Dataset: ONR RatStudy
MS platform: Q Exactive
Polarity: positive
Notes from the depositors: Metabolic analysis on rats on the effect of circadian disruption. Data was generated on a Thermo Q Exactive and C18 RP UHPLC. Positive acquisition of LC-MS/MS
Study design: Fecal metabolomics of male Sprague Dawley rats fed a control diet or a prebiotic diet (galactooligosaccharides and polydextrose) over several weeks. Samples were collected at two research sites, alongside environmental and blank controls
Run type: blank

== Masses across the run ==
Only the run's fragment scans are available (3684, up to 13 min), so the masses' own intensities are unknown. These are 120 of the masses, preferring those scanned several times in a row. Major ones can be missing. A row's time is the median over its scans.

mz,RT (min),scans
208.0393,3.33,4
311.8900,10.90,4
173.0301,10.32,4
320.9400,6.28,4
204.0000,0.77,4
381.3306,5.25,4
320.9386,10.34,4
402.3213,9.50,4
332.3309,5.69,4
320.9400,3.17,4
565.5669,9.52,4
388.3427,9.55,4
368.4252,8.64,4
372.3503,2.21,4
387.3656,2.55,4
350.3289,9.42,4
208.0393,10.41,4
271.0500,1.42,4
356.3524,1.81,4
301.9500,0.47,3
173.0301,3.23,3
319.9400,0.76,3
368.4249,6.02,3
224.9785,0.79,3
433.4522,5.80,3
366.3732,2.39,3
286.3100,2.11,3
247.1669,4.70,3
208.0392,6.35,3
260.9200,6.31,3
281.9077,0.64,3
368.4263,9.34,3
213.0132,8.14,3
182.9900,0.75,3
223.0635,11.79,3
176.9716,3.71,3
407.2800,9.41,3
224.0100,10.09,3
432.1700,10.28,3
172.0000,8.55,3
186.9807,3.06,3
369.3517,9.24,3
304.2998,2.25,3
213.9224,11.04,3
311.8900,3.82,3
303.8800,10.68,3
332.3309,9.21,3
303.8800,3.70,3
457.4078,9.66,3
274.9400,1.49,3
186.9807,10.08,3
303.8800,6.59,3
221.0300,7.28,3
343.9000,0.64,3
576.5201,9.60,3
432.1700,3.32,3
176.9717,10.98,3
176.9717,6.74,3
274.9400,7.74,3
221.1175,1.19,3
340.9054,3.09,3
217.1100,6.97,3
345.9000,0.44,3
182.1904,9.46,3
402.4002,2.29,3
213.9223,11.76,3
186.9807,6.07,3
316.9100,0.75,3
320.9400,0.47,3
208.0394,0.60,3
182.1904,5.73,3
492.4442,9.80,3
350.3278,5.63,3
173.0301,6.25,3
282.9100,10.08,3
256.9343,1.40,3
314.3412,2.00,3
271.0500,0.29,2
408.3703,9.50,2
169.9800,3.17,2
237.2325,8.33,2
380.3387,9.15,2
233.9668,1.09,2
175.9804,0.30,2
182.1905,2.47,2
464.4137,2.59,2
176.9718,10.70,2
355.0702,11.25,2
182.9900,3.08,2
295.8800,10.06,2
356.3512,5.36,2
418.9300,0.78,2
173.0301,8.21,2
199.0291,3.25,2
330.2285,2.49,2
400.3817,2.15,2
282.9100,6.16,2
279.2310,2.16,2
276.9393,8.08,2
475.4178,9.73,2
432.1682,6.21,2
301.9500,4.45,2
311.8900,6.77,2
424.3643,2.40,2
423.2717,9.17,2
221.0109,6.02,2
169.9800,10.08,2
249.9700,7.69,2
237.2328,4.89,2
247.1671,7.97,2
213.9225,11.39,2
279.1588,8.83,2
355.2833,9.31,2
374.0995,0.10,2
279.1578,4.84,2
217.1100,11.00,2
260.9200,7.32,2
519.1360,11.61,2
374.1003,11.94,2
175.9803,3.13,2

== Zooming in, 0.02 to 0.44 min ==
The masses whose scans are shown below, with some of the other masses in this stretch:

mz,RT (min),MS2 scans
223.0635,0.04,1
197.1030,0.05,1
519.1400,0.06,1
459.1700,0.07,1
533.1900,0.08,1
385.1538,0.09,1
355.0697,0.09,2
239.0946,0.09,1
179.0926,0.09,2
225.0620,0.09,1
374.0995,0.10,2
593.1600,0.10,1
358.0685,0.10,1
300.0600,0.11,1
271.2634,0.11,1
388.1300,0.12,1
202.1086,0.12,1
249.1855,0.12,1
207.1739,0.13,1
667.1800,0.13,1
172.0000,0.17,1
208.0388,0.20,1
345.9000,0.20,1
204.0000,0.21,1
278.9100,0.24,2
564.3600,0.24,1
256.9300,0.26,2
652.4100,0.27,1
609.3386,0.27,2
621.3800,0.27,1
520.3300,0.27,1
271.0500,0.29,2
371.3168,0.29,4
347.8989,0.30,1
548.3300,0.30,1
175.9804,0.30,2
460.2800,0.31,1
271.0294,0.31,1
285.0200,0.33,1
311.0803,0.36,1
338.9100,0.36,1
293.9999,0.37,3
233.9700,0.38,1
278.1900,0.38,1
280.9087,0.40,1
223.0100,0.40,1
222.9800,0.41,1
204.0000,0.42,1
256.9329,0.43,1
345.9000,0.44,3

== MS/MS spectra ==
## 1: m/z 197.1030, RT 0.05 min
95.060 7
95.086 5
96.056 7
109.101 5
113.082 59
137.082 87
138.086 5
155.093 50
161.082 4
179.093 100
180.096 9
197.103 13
C8H13N4O2+; most likely C8H12N4O2 as [M+H]+. No structure assigned. Confidence 0.91.
Assigned peaks:
- 95.060 = C5H7N2+ (loss of C3H6N2O2)
- 96.056 = C4H6N3+ (loss of C4H7NO2)
- 113.082 = C4H9N4+ (loss of C4H4O2)
- 137.082 = C6H9N4+ (loss of C2H4O2)
- 155.093 = C6H11N4O+ (loss of C2H2O)
- 161.082 = C8H9N4+ (loss of 2 H2O)
- 179.093 = C8H11N4O+ (loss of H2O)
- 197.103 = C8H13N4O2+ precursor

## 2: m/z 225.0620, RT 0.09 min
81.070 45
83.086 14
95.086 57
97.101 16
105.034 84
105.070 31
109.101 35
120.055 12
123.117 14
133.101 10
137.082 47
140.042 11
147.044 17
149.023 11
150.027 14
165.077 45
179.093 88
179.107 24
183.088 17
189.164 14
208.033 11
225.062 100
No confident formula. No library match.

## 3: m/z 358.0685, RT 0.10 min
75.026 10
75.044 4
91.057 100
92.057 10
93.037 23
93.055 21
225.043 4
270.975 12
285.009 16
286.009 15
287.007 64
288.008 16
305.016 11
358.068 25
Formula candidates: C17H16N3O2S2+ 0.20. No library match.

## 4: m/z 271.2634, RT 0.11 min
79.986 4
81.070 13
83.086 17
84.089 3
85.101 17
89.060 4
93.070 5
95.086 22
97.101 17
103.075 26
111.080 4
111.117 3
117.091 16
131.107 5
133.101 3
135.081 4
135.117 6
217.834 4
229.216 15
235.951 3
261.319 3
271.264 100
C17H35O2+; most likely C17H34O2 as [M+H]+. No structure assigned. Confidence 0.95.
Assigned peaks:
- 81.070 = C6H9+
- 83.086 = C6H11+ (loss of C11H24O2)
- 85.101 = C6H13+ (loss of C11H22O2)
- 93.070 = C7H9+
- 95.086 = C7H11+
- 97.101 = C7H13+ (loss of C10H22O2)
- 103.075 = C5H11O2+ (loss of C12H24)
- 111.080 = C7H11O+
- 111.117 = C8H15+ (loss of C9H20O2)
- 117.091 = C6H13O2+ (loss of C11H22)
- 131.107 = C7H15O2+ (loss of C10H20)
- 135.117 = C10H15+
- 229.216 = C14H29O2+ (loss of C3H6)
- 271.264 = C17H35O2+ precursor

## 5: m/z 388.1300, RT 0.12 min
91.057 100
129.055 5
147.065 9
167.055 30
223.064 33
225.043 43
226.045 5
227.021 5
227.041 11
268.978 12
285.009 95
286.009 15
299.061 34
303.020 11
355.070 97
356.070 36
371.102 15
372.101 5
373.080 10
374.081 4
Likely siloxane background ion. Confidence 0.95.

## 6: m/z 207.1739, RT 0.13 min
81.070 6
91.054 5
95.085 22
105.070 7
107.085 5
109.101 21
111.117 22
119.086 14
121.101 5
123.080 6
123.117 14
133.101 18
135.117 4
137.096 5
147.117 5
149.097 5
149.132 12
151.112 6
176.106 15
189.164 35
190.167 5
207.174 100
The ion is C14H23O+. Confidence 1.00.
Assigned peaks:
- 81.070 = C6H9+ (loss of C8H14O)
- 91.054 = C7H7+ (loss of C7H16O)
- 95.085 = C7H11+ (loss of C7H12O)
- 105.070 = C8H9+ (loss of C6H14O)
- 107.085 = C8H11+ (loss of C6H12O)
- 109.101 = C8H13+ (loss of C6H10O)
- 111.117 = C8H15+ (loss of C6H8O)
- 119.086 = C9H11+ (loss of C5H12O)
- 121.101 = C9H13+ (loss of C5H10O)
- 123.080 = C8H11O+ (loss of C6H12)
- 123.117 = C9H15+ (loss of C5H8O)
- 133.101 = C10H13+ (loss of C4H10O)
- 135.117 = C10H15+ (loss of C4H8O)
- 137.096 = C9H13O+ (loss of C5H10)
- 147.117 = C11H15+ (loss of C3H8O)
- 149.097 = C10H13O+ (loss of C4H10)
- 149.132 = C11H17+ (loss of C3H6O)
- 151.112 = C10H15O+ (loss of C4H8)
- 189.164 = C14H21+ (loss of H2O)
- 207.174 = C14H23O+ precursor

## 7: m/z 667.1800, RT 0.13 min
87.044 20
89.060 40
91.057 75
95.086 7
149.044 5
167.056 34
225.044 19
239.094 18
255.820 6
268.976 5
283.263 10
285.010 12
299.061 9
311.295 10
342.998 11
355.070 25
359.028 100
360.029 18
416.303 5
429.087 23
Likely siloxane background ion. Confidence 0.95.

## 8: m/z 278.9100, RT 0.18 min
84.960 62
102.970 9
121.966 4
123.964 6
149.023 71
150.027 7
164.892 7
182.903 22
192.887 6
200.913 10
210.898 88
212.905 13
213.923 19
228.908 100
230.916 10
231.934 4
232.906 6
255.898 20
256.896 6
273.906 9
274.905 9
Likely inorganic or metal-containing ion. Confidence 0.80.

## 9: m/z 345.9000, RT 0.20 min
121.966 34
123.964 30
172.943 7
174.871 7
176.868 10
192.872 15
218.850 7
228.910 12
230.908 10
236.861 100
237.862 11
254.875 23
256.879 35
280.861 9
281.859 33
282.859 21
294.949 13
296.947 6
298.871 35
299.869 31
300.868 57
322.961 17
Likely inorganic or metal-containing ion. Confidence 0.80.

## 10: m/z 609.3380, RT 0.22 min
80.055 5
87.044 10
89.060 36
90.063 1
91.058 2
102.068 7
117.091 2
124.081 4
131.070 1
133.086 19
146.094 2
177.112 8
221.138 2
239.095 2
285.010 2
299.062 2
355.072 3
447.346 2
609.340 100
Likely Cc1cc(CCC(=O)OCCOCCOCCOC(=O)CCc2cc(C)c(O)c(C(C)(C)C)c2)cc(C(C)(C)C)c1O (C34H50O8, [M+Na]+). Confidence 0.79. Likely class: Benzene and substituted derivatives. Another ion of the same compound would help confirm this.
Assigned peaks:
- 87.044 = C4H7O2+
- 117.091 = C6H13O2+
- 131.070 = C6H11O3+
- 609.340 = C34H50NaO8+ precursor

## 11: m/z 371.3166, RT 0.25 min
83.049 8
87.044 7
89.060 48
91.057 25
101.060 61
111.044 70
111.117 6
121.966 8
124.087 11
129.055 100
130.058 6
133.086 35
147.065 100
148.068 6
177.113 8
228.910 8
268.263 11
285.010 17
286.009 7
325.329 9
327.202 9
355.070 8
Ion formula probably C22H43O4+. This spectrum alone may not be enough to confirm it. Confidence 0.59.
Assigned peaks:
- 83.049 = C5H7O+
- 87.044 = C4H7O2+
- 101.060 = C5H9O2+
- 111.044 = C6H7O2+
- 111.117 = C8H15+
- 129.055 = C6H9O3+
- 147.065 = C6H11O4+

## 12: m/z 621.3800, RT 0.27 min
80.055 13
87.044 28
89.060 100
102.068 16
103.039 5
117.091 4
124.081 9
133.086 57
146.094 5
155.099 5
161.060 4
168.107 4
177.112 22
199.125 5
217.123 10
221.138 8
No confident formula. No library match.

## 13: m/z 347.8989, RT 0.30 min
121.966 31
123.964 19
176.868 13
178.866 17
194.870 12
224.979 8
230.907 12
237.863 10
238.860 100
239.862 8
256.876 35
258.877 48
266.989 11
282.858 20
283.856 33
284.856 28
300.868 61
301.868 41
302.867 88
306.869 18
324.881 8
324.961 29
Likely inorganic or metal-containing ion. Confidence 0.80.

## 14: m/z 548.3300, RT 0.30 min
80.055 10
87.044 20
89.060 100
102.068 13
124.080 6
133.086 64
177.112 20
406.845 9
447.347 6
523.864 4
C23H50NO13+; most likely C23H46O13 as [M+NH4]+. No structure assigned. Confidence 0.95.
Assigned peaks:
- 87.044 = C4H7O2+
- 89.060 = C4H9O2+
- 133.086 = C6H13O3+
- 177.112 = C8H17O4+
Ranked candidates for C23H46O13 [M+NH4]+:
- 0.20 O=C(O)CCOCCOCCOCCOCCOCCOCCOCCOCCOCCOCCO
- 0.12 COC(=O)COCCOCCOCCOCCOCCOCCOCCOCCOCCOCCO
- 0.11 O=COCCOCCOCCOCCOCCOCCOCCOCCOCCOCCOCCO (in silico)
- 0.57 none of these

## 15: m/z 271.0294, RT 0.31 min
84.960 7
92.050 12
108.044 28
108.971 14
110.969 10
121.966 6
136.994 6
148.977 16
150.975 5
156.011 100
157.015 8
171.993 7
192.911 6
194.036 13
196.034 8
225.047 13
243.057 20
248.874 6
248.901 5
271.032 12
Tentatively sulfamethizole, Cc1nnc(NS(=O)(=O)c2ccc(N)cc2)s1 (C9H10N4O2S2, [M+H]+). Confidence 0.61.
Assigned peaks:
- 92.050 = C6H6N+ (loss of C3H5N3O2S2)
- 108.044 = C6H6NO+ (loss of C3H5N3OS2)
- 156.011 = C6H6NO2S+ (loss of C3H5N3S)
- 271.032 = C9H11N4O2S2+ precursor
Ranked candidates for C9H10N4O2S2 [M+H]+:
- 0.61 sulfamethizole, Cc1nnc(NS(=O)(=O)c2ccc(N)cc2)s1
- 0.39 none of these

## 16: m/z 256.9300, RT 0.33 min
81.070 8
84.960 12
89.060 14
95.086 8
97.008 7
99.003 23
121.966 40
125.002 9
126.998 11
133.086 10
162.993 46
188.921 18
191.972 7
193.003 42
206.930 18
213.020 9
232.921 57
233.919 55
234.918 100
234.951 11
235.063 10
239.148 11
Likely inorganic or metal-containing ion. Confidence 0.80.

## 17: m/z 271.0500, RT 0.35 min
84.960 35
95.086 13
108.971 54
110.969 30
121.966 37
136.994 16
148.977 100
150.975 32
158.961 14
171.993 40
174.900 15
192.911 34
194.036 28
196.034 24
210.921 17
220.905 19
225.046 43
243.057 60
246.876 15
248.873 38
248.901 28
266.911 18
Likely metal adduct ion. Confidence 0.59.

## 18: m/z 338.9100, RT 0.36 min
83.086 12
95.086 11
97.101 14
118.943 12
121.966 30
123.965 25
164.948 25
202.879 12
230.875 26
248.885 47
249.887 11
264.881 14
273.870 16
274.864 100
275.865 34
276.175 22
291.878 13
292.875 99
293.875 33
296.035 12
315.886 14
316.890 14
Likely inorganic or metal-containing ion. Confidence 0.80.

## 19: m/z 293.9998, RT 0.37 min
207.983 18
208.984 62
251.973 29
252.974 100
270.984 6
Likely inorganic or metal-containing ion. Confidence 0.80.

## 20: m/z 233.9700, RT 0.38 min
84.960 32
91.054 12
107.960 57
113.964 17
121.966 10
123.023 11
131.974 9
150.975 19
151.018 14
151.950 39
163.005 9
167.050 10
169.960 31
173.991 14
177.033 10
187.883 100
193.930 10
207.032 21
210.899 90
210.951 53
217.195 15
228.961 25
No confident formula. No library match.

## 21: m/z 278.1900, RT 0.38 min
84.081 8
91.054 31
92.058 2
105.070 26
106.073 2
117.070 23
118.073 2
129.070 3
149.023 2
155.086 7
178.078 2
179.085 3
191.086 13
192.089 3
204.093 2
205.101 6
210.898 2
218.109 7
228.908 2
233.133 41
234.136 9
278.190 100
The ion is C20H24N+. Confidence 1.00. Likely class: Dibenzocycloheptenes.
Assigned peaks:
- 84.081 = C5H10N+ (loss of C15H14)
- 91.054 = C7H7+ (loss of C13H17N)
- 105.070 = C8H9+ (loss of C12H15N)
- 117.070 = C9H9+ (loss of C11H15N)
- 129.070 = C10H9+ (loss of C10H15N)
- 155.086 = C12H11+ (loss of C8H13N)
- 179.085 = C14H11+ (loss of C6H13N)
- 191.086 = C15H11+ (loss of C5H13N)
- 205.101 = C16H13+ (loss of C4H11N)
- 233.133 = C18H17+ (loss of C2H7N)
- 278.190 = C20H24N+ precursor

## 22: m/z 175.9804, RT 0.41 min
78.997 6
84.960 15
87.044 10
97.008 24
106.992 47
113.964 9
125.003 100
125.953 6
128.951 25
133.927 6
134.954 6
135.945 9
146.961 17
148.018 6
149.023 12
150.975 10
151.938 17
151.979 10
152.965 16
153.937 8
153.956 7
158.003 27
Likely inorganic or metal-containing ion. Confidence 0.80.

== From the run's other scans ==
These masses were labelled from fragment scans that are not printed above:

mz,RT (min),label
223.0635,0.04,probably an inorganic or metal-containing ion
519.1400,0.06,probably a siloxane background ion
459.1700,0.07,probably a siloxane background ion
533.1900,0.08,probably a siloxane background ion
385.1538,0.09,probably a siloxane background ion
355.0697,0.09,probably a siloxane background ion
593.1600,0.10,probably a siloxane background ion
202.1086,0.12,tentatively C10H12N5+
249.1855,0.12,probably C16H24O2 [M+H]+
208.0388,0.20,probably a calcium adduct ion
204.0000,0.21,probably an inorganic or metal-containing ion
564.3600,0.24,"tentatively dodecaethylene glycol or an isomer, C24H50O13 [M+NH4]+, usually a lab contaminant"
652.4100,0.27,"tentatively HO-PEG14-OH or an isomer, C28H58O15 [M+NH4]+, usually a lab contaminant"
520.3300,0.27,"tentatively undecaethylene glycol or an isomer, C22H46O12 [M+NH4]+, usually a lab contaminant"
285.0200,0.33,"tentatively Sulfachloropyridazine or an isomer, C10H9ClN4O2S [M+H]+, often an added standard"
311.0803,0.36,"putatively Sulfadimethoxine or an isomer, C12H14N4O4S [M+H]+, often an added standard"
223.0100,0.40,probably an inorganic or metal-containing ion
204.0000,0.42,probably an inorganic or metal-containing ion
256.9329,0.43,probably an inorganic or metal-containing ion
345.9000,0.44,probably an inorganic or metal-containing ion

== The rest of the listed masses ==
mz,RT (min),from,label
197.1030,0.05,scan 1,probably C8H12N4O2 [M+H]+
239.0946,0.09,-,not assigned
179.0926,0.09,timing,probably [M+H-H2O]+ of the molecule that gives 197.1030 (C8H12N4O2)
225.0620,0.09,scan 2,not assigned
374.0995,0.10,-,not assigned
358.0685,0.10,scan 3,not assigned
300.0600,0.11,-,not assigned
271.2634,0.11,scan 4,probably C17H34O2 [M+H]+
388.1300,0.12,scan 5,probably a siloxane background ion
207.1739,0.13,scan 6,C14H23O+
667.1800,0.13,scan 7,probably a siloxane background ion
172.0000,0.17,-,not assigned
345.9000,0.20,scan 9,probably an inorganic or metal-containing ion
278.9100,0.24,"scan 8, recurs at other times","probably an inorganic or metal-containing ion (perhaps background, or a peak's tail)"
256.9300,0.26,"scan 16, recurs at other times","probably an inorganic or metal-containing ion (perhaps background, or a peak's tail)"
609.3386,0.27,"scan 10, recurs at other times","likely Cc1cc(CCC(=O)OCCOCCOCCOC(=O)CCc2cc(C)c(O)c(C(C)(C)C)c2)cc(C(C)(C)C)c1O, C34H50O8 [M+Na]+, usually a lab contaminant (perhaps background, or a peak's tail)"
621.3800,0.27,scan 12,not assigned
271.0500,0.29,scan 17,probably a metal adduct ion
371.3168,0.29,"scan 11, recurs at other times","tentatively C22H43O4+ (perhaps background, or a peak's tail)"
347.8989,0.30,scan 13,probably an inorganic or metal-containing ion
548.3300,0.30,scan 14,probably C23H46O13 [M+NH4]+
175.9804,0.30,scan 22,probably an inorganic or metal-containing ion
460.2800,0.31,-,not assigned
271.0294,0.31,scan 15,"tentatively sulfamethizole, C9H10N4O2S2 [M+H]+, often an added standard"
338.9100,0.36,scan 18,probably an inorganic or metal-containing ion
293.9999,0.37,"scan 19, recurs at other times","probably an inorganic or metal-containing ion (perhaps background, or a peak's tail)"
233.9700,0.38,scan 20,not assigned
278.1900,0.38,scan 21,C20H24N+
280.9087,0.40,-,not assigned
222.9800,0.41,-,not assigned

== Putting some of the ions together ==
- At 0.05 min, 2 masses probably come from one molecule, C8H12N4O2: 197.1030 [M+H]+ and 179.0926 [M+H-H2O]+.